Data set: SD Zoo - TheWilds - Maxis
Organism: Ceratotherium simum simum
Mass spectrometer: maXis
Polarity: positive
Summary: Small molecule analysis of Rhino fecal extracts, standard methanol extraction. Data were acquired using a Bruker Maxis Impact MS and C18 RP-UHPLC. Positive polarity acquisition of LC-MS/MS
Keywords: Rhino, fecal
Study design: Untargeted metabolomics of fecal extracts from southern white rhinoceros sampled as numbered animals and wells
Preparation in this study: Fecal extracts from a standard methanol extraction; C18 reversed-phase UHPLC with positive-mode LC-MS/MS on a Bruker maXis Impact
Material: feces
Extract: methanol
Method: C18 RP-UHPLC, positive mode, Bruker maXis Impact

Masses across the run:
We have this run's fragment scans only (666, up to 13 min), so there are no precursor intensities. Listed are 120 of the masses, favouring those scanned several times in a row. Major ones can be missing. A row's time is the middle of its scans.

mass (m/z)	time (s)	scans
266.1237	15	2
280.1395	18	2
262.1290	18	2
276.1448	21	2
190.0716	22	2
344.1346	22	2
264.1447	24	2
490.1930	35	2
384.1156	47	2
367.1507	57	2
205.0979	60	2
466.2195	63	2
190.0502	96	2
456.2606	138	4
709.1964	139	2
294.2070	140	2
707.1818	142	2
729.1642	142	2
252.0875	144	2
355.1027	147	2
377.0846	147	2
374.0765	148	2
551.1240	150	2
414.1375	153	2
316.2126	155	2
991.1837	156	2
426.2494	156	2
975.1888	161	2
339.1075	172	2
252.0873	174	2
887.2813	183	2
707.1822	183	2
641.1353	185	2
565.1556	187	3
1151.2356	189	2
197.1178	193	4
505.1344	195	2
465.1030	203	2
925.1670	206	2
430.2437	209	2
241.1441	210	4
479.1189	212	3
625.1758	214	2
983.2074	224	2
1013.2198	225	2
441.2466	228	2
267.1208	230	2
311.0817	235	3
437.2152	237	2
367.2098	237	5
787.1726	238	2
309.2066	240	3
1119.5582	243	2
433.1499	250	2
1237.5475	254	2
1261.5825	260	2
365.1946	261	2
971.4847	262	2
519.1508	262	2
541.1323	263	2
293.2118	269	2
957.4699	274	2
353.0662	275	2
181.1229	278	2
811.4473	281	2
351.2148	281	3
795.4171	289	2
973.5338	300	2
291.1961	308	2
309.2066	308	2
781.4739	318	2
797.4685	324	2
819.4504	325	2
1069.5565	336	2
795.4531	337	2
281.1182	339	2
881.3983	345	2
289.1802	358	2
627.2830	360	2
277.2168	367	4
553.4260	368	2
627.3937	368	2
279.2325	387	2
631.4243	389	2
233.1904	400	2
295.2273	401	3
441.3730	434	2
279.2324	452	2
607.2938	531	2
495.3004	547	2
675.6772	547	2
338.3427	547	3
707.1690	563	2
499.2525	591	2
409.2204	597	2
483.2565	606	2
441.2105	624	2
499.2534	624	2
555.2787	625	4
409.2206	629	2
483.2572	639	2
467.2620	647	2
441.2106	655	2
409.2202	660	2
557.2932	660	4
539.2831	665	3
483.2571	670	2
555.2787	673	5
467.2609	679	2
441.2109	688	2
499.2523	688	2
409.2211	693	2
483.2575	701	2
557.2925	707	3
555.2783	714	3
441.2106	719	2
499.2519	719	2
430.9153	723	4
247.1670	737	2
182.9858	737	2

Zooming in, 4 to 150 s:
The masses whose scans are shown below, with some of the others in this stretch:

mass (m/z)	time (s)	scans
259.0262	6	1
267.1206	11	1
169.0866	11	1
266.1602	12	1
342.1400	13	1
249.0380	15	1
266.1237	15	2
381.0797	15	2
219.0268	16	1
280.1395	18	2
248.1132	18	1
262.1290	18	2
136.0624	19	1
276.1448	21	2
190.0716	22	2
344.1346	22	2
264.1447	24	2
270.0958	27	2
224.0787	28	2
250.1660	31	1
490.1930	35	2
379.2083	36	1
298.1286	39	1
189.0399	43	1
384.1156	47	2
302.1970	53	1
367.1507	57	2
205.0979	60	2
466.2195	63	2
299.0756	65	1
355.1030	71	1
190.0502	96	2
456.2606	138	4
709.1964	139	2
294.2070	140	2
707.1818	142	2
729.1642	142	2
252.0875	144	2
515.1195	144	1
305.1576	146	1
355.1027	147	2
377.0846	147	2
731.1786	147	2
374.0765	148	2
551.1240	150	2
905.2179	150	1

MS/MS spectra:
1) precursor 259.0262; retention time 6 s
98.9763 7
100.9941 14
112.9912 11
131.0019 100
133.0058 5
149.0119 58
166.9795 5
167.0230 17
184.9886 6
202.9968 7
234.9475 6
Likely metal adduct ion.

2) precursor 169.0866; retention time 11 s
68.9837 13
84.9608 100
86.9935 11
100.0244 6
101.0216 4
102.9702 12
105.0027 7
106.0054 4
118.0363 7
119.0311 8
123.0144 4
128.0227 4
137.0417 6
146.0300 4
Best ion formula, uncertain: C9H13O3+. This scan alone may not settle the call. Some main peaks are unassigned, so the spectrum may be mixed.

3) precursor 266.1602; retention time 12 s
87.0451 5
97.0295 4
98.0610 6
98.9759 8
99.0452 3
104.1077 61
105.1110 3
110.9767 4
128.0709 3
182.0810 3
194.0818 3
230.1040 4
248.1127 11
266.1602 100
[M]+ of C11H24NO6; a weak lead is C[N+](C)(C)CCOC1OC(CO)C(O)C(O)C1O or something close to it.
Peak formulas, by exact mass: 87.0451 = C4H7O2+ | 97.0295 = C5H5O2+ | 98.0610 = C5H8NO+ | 99.0452 = C5H7O2+ | 104.1077 = C5H14NO+ | 128.0709 = C6H10NO2+ | 266.1602 = C11H24NO6+ (precursor)

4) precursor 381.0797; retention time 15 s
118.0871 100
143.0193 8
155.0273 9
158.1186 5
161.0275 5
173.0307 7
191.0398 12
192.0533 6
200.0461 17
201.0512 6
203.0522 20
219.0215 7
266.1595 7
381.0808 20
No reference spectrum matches. No confident formula. By mass alone: 158.1186 C8H16NO2+, 118.0871 C5H12NO2+.

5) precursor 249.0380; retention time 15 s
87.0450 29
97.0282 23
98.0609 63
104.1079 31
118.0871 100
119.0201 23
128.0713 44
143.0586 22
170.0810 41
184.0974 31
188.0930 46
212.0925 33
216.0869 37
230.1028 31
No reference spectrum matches. No confident formula. By mass alone: 98.0609 C5H8NO+, 87.0450 C4H7O2+.

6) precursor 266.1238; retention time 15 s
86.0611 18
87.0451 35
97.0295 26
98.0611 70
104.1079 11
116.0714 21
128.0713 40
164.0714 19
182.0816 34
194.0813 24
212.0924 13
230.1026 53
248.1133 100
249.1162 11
Composition C10H20NO7+; not identified further.
Peak formulas, by exact mass: 86.0611 = C4H8NO+ | 87.0451 = C4H7O2+ | 97.0295 = C5H5O2+ | 98.0611 = C5H8NO+ | 104.1079 = C5H14NO+ | 116.0714 = C5H10NO2+ | 128.0713 = C6H10NO2+ | 164.0714 = C9H10NO2+ | 182.0816 = C9H12NO3+ | 194.0813 = C10H12NO3+ | 212.0924 = C10H14NO4+ (3 H2O lost) | 230.1026 = C10H16NO5+ (2 H2O lost) | 248.1133 = C10H18NO6+ (H2O lost)

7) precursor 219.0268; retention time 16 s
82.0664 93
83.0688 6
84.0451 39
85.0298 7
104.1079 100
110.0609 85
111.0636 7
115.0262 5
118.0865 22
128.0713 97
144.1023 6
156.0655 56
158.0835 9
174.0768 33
Likely inorganic or metal-containing ion. This scan alone may not settle the call.

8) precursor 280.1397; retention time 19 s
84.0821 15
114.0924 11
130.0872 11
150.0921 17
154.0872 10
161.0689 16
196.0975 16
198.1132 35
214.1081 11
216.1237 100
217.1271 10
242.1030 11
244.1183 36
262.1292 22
C11H22NO7+; most likely C11H21NO7 as [M+H]+. No structure assigned.
Peak formulas, by exact mass: 84.0821 = C5H10N+ | 114.0924 = C6H12NO+ | 130.0872 = C6H12NO2+ | 150.0921 = C9H12NO+ | 154.0872 = C8H12NO2+ | 196.0975 = C10H14NO3+ | 198.1132 = C10H16NO3+ | 214.1081 = C10H16NO4+ | 216.1237 = C10H18NO4+ (CH2O2 + H2O lost) | 244.1183 = C11H18NO5+ (2 H2O lost) | 262.1292 = C11H20NO6+ (H2O lost)
Chance of each structure for C11H21NO7 [M+H]+: 0.22 CC(C)C(NCC(=O)C(O)C(O)C(O)CO)C(=O)O | 0.20 N-(1-Deoxy-1-fructosyl)valine, CC(C)C(NCC1(O)OC(CO)C(O)C1O)C(=O)O | 0.19 N-(1-deoxy-fructopyranos-1-yl)-valine betaine, CC(C)C(NCC1(O)OCC(O)C(O)C1O)C(=O)O | 0.08 CC(C)C(NC(C=O)C(O)C(O)C(O)CO)C(=O)O | 0.31 something else

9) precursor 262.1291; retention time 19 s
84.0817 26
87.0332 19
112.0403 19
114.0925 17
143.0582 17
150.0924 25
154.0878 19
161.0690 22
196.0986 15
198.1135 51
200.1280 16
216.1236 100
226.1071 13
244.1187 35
Appears at about the same time as scan 8, and the two masses fit one molecule, C11H21NO7, as [M+H]+ there and [M+H-H2O]+ here. The ion is then C11H20NO6+.
Peak formulas, by exact mass: 84.0817 = C5H10N+ | 112.0403 = C5H6NO2+ | 114.0925 = C6H12NO+ | 150.0924 = C9H12NO+ | 154.0878 = C8H12NO2+ | 196.0986 = C10H14NO3+ | 198.1135 = C10H16NO3+ (CH2O2 + H2O lost) | 216.1236 = C10H18NO4+ (CH2O2 lost) | 244.1187 = C11H18NO5+ (H2O lost)

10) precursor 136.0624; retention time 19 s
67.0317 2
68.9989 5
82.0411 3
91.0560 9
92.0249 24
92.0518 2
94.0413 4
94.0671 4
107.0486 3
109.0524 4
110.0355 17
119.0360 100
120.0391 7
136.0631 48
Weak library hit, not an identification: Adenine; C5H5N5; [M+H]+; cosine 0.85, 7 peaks. Formula candidates: C5H6N5+, score 0.95. Top candidate: [M+H]+ of C5H5N5. Assuming C5H6N5+: fragment formulas: 119.0360 C5H3N4+, 94.0413 C4H4N3+, 92.0249 C4H2N3+. Precursor loses NH3 to 119.0360.

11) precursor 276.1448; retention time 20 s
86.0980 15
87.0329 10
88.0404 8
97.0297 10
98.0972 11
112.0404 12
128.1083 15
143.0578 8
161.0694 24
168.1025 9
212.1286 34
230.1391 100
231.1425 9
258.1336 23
Composition C12H22NO6+; not identified further.
Peak formulas, by exact mass: 88.0404 = C3H6NO2+ | 97.0297 = C5H5O2+ | 98.0972 = C6H12N+ | 112.0404 = C5H6NO2+ | 128.1083 = C7H14NO+ | 168.1025 = C9H14NO2+ | 212.1286 = C11H18NO3+ (CH2O2 + H2O lost) | 230.1391 = C11H20NO4+ (CH2O2 lost)

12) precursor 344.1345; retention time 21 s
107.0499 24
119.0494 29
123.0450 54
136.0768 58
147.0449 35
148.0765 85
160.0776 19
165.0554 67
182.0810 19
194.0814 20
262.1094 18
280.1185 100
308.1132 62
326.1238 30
Likely N-Fructosyl tyrosine, O=C(O)C(Cc1ccc(O)cc1)NCC1(O)OC(CO)C(O)C1O or a close isomer (C15H21NO8, [M+H]+).
Peak formulas, by exact mass: 107.0499 = C7H7O+ | 119.0494 = C8H7O+ | 123.0450 = C7H7O2+ | 136.0768 = C8H10NO+ | 147.0449 = C9H7O2+ | 148.0765 = C9H10NO+ | 160.0776 = C10H10NO+ | 165.0554 = C9H9O3+ | 194.0814 = C10H12NO3+ | 262.1094 = C14H16NO4+ | 280.1185 = C14H18NO5+ (CH2O2 + H2O lost) | 308.1132 = C15H18NO6+ (2 H2O lost) | 326.1238 = C15H20NO7+ (H2O lost)
Chance of each structure for C15H21NO8 [M+H]+: 0.16 N-(1-deoxy-fructopyranos-1-yl)-tyrosine betaine, O=C(O)C(Cc1ccc(O)cc1)NCC1(O)OCC(O)C(O)C1O | 0.16 N-Fructosyl tyrosine, O=C(O)C(Cc1ccc(O)cc1)NCC1(O)OC(CO)C(O)C1O | 0.04 O=C(O)C(Cc1ccc(O)cc1)NCC(=O)C(O)C(O)C(O)CO | 0.64 something else

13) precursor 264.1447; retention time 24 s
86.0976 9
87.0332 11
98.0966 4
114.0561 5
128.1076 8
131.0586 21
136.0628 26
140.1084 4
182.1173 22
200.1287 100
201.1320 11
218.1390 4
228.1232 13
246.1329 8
C11H22NO6+; most likely C11H21NO6 as [M+H]+. No structure assigned. Class: Carboxylic acids and derivatives.
Peak formulas, by exact mass: 86.0976 = C5H12N+ | 98.0966 = C6H12N+ | 114.0561 = C5H8NO2+ | 128.1076 = C7H14NO+ | 140.1084 = C8H14NO+ | 200.1287 = C10H18NO3+ (CH2O2 + H2O lost) | 228.1232 = C11H18NO4+ (2 H2O lost)
Chance of each structure for C11H21NO6 [M+H]+: 0.19 CC(C)CC(NCC(=O)C(O)C(O)CO)C(=O)O | 0.16 CC(C)CC(NCC1(O)OCC(O)C1O)C(=O)O (in silico) | 0.65 something else

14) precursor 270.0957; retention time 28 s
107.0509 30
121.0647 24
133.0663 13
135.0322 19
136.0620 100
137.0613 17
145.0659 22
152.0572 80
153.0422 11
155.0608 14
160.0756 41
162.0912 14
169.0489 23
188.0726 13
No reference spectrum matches. No confident formula.

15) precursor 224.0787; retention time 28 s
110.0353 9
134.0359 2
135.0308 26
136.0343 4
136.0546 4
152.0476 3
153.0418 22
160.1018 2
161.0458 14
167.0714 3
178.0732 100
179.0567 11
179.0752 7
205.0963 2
C8H10N5O3+; most likely C8H9N5O3 as [M+H]+. No structure assigned.
Peak formulas, by exact mass: 110.0353 = C4H4N3O+ | 135.0308 = C5H3N4O+ (C3H7NO2 lost) | 153.0418 = C5H5N4O2+ (C3H5NO lost) | 161.0458 = C7H5N4O+ (CH5NO2 lost) | 178.0732 = C7H8N5O+ (CH2O2 lost) | 179.0567 = C7H7N4O2+ (CH3NO lost)
Chance of each structure for C8H9N5O3 [M+H]+: 0.47 2-[(6-oxo-1,7-dihydropurin-2-yl)amino]propanoic acid, CC(Nc1nc2nc[nH]c2c(=O)[nH]1)C(=O)O | 0.08 N2-Carboxyethyl-guanine, O=C(O)CCNc1nc2nc[nH]c2c(=O)[nH]1 | 0.45 something else

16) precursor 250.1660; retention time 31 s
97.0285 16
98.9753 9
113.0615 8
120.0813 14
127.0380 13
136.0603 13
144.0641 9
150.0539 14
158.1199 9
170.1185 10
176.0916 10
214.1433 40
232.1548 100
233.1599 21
Best ion formula, uncertain: C11H24NO5+.
Peak formulas, by exact mass: 97.0285 = C5H5O2+ | 120.0813 = C8H10N+ | 136.0603 = C4H10NO4+ | 170.1185 = C9H16NO2+ | 232.1548 = C11H22NO4+ (H2O lost)

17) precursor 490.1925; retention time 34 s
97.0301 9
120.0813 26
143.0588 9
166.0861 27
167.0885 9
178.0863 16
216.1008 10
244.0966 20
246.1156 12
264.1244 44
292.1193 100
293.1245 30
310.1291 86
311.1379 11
C21H32NO12+; most likely C21H31NO12 as [M+H]+. No structure assigned.
Peak formulas, by exact mass: 120.0813 = C8H10N+ | 178.0863 = C10H12NO2+ | 244.0966 = C11H16O6+• | 264.1244 = C14H18NO4+ | 292.1193 = C15H18NO5+ | 310.1291 = C15H20NO6+ | 311.1379 = C15H21NO6+•
Chance of each structure for C21H31NO12 [M+H]+: 0.24 O=C(O)C(Cc1ccccc1)NCC1(O)OCC(O)C(OC2OC(CO)C(O)C(O)C2O)C1O | 0.06 O=C(O)C(Cc1ccccc1)NCC1(O)OC(CO)C(OC2OC(CO)C(O)C(O)C2O)C1O (in silico) | 0.70 something else

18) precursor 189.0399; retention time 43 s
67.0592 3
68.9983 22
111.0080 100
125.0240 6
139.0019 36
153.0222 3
C7H9O6+; most likely C7H8O6 as [M+H]+. No structure assigned.
Peak formulas, by exact mass: 68.9983 = C3HO2+ | 111.0080 = C5H3O3+ (C2H6O3 lost) | 125.0240 = C6H5O3+ (CH2O2 + H2O lost)
Chance of each structure: 0.11 2-(methoxycarbonylmethyl)but-2-enedioic acid, COC(=O)CC(=CC(=O)O)C(=O)O as [M+H]+ | 0.03 2-hydroxy-2-(2-methoxy-2-oxoethyl)butanedioic acid, COC(=O)CC(O)(CC(=O)O)C(=O)O as [M+H-H2O]+ | 0.86 something else

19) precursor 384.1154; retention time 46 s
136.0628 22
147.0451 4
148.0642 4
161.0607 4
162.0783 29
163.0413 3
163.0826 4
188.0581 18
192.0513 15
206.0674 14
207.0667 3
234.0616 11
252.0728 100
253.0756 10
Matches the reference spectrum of S-N6-succinyladenosine. Formula C14H17N5O8, ion [M+H]+, structure O=C(O)CC(Nc1ncnc2c1ncn2C1OC(CO)C(O)C1O)C(=O)O. Stereochemistry is not determined.
Peak formulas, by exact mass: 136.0628 = C5H6N5+ protonated adenine | 162.0783 = C7H8N5+ | 188.0581 = C8H6N5O+ | 192.0513 = C6H10NO6+ | 234.0616 = C8H12NO7+ | 252.0728 = C8H14NO8+

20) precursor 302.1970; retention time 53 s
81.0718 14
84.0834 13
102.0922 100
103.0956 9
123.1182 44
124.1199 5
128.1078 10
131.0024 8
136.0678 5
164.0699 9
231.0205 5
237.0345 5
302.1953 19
Best ion formula, uncertain: C15H28NO5+. This scan alone may not settle the call.
Peak formulas, by exact mass: 102.0922 = C5H12NO+ | 123.1182 = C9H15+ | 128.1078 = C7H14NO+ | 302.1953 = C15H28NO5+ (precursor)

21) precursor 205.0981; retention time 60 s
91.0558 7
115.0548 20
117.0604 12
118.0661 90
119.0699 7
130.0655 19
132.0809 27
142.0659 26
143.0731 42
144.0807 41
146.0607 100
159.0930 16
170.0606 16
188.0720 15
Putatively Tryptophan (C11H12N2O2, [M+H]+): NC(Cc1c[nH]c2ccccc12)C(=O)O.
Peak formulas, by exact mass: 115.0548 = C9H7+ (C2H6N2O2 lost) | 118.0661 = C8H8N+ (piece *c1c[nH]c2ccccc12) | 130.0655 = C9H8N+ indolylmethyl (quinolinium) | 132.0809 = C9H10N+ (piece *Cc1c[nH]c2ccccc12) | 142.0659 = C10H8N+ (CH5NO2 lost) | 143.0731 = C10H9N+• | 144.0807 = C10H10N+ (CH3NO2 lost) | 146.0607 = C9H8NO+ (C2H5NO lost) | 159.0930 = C10H11N2+ tryptophan immonium | 170.0606 = C11H8NO+ (H2O + NH3 lost) | 188.0720 = C11H10NO2+ (NH3 lost)

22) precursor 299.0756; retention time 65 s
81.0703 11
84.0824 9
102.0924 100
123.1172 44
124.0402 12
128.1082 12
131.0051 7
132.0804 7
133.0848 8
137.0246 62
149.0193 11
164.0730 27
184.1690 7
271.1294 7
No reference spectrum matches. No confident formula. By mass alone: 124.0402 C6H6NO2+, 81.0703 C6H9+.

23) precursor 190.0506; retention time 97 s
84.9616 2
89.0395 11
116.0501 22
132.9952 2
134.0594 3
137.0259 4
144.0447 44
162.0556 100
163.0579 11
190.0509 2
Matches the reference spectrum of Kynurenic acid. Formula C10H7NO3, ion [M+H]+, structure O=C(O)c1cc(=O)c2ccccc2[nH]1. The isomer 1-oxo-1,2-dihydroisoquinoline-3-carboxylic acid (O=C(O)c1cc2ccccc2c(=O)[nH]1) fits about as well.
Peak formulas, by exact mass: 89.0395 = C7H5+ | 116.0501 = C8H6N+ (C2H2O3 lost) | 144.0447 = C9H6NO+ (CH2O2 lost) | 162.0556 = C9H8NO2+ (CO lost) | 190.0509 = C10H8NO3+ (precursor)

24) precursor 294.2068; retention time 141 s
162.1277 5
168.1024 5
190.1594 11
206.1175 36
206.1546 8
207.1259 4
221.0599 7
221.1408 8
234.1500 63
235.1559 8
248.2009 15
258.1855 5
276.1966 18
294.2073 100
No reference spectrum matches. No confident formula. Precursor loses H2O to 276.1966, CH2O2 to 248.2009.

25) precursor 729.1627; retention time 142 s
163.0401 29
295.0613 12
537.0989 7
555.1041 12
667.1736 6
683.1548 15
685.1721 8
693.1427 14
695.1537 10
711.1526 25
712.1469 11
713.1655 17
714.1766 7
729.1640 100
Best ion formula, uncertain: C32H34NaO18+. This ion alone may not settle the call.

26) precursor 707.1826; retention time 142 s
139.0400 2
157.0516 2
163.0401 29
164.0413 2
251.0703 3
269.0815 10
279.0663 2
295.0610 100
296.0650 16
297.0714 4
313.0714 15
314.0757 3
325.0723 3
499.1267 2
Best ion formula, uncertain: C32H35O18+.
Peak formulas, by exact mass: 163.0401 = C9H7O3+ | 269.0815 = C16H13O4+ | 295.0610 = C17H11O5+ | 313.0714 = C17H13O6+

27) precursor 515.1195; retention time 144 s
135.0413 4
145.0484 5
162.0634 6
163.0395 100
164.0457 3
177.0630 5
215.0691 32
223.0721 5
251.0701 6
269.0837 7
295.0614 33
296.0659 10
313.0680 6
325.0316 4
Composition C25H23O12+; not identified further.
Peak formulas, by exact mass: 163.0395 = C9H7O3+ | 295.0614 = C17H11O5+

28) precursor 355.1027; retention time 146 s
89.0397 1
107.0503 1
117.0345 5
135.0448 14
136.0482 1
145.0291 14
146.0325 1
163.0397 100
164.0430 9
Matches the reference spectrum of Chlorogenic Acid. Formula C16H18O9, ion [M+H]+, structure O=C(C=Cc1ccc(O)c(O)c1)OC1CC(O)(C(=O)O)CC(O)C1O. Ambiguous: Cryptochlorogenic acid (O=C(C=Cc1ccc(O)c(O)c1)OC1C(O)CC(O)(C(=O)O)CC1O) fits too.
Peak formulas, by exact mass: 89.0397 = C7H5+ | 117.0345 = C8H5O+ | 135.0448 = C8H7O2+ | 145.0291 = C9H5O2+ | 163.0397 = C9H7O3+

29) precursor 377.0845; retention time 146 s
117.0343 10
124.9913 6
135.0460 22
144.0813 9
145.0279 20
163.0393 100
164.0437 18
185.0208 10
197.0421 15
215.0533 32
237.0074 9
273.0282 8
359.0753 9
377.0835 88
Appears at about the same time as scan 28, and the two masses fit one molecule, C16H18O9, as [M+H]+ there and [M+Na]+ here. Going by this scan only: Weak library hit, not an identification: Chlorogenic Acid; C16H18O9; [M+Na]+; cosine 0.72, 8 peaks. No confident formula. By mass alone: 144.0813 C10H10N+.

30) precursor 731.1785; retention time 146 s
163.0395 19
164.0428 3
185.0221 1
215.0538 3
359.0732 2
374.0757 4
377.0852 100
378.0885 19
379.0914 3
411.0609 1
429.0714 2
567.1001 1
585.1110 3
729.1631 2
Appears at about the same time as scan 28, and the two masses fit one molecule, C16H18O9, as [M+H]+ there and [2M+Na]+ here. So this ion is probably C32H36NaO18+.
Peak formulas, by exact mass: 163.0395 = C9H7O3+ | 377.0852 = C16H18NaO9+

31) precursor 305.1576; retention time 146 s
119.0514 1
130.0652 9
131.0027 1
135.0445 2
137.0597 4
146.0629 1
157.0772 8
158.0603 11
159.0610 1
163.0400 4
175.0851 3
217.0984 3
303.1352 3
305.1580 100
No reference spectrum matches. No confident formula.

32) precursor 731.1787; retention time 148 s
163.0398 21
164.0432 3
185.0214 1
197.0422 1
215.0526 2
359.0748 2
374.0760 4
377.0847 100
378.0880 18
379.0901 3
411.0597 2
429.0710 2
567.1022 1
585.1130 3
Comes out with scan 28, and together they fit one molecule, C16H18O9, as [M+H]+ there and [2M+Na]+ here. The ion is then C32H36NaO18+.
Peak formulas, by exact mass: 163.0398 = C9H7O3+

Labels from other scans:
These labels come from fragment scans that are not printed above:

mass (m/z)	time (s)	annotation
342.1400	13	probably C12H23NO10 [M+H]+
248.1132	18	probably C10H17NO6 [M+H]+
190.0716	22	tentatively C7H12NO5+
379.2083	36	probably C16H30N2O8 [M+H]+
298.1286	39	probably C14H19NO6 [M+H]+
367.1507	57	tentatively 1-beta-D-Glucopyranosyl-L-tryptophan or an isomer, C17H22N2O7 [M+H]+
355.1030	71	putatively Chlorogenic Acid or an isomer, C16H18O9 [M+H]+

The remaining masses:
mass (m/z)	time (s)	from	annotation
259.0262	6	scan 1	probably a metal adduct ion
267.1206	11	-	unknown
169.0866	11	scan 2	tentatively C9H13O3+ (the spectrum may be mixed)
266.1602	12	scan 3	tentatively C[N+](C)(C)CCOC1OC(CO)C(O)C(O)C1O or an isomer, C11H24NO6 [M]+
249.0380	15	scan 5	unknown
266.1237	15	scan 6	C10H20NO7+
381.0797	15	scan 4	unknown
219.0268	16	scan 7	probably an inorganic or metal-containing ion
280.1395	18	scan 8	probably C11H21NO7 [M+H]+
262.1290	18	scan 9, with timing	probably [M+H-H2O]+ of the molecule that gives 280.1395 (C11H21NO7)
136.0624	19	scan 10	unknown
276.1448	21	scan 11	C12H22NO6+
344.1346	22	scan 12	likely N-Fructosyl tyrosine or an isomer, C15H21NO8 [M+H]+
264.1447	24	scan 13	probably C11H21NO6 [M+H]+
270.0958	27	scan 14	unknown
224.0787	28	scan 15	probably C8H9N5O3 [M+H]+
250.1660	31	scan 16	tentatively C11H24NO5+
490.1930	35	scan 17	probably C21H31NO12 [M+H]+
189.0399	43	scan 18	probably C7H8O6 [M+H]+
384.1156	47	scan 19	putatively S-N6-succinyladenosine, C14H17N5O8 [M+H]+
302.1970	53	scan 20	tentatively C15H28NO5+
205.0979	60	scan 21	putatively Tryptophan, C11H12N2O2 [M+H]+
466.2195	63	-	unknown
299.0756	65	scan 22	unknown
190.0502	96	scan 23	putatively Kynurenic acid or an isomer, C10H7NO3 [M+H]+
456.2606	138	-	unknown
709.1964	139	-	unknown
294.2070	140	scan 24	unknown
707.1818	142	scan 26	tentatively C32H35O18+
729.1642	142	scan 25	tentatively C32H34NaO18+
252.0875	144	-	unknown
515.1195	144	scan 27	C25H23O12+
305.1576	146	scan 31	unknown
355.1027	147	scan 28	putatively Chlorogenic Acid or an isomer, C16H18O9 [M+H]+
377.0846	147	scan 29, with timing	probably [M+Na]+ of the molecule that gives 355.1027 (putatively Chlorogenic Acid or an isomer)
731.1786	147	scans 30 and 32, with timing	probably [2M+Na]+ of the molecule that gives 355.1027 (putatively Chlorogenic Acid or an isomer)
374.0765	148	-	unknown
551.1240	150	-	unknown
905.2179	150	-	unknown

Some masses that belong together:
- At 18 s, 2 masses probably come from one molecule, C11H21NO7: 280.1395 [M+H]+ and 262.1290 [M+H-H2O]+.
- At 147 s, 3 masses probably come from one molecule, putatively Chlorogenic Acid or an isomer (C16H18O9): 355.1027 [M+H]+, 377.0846 [M+Na]+ and 731.1786 [2M+Na]+.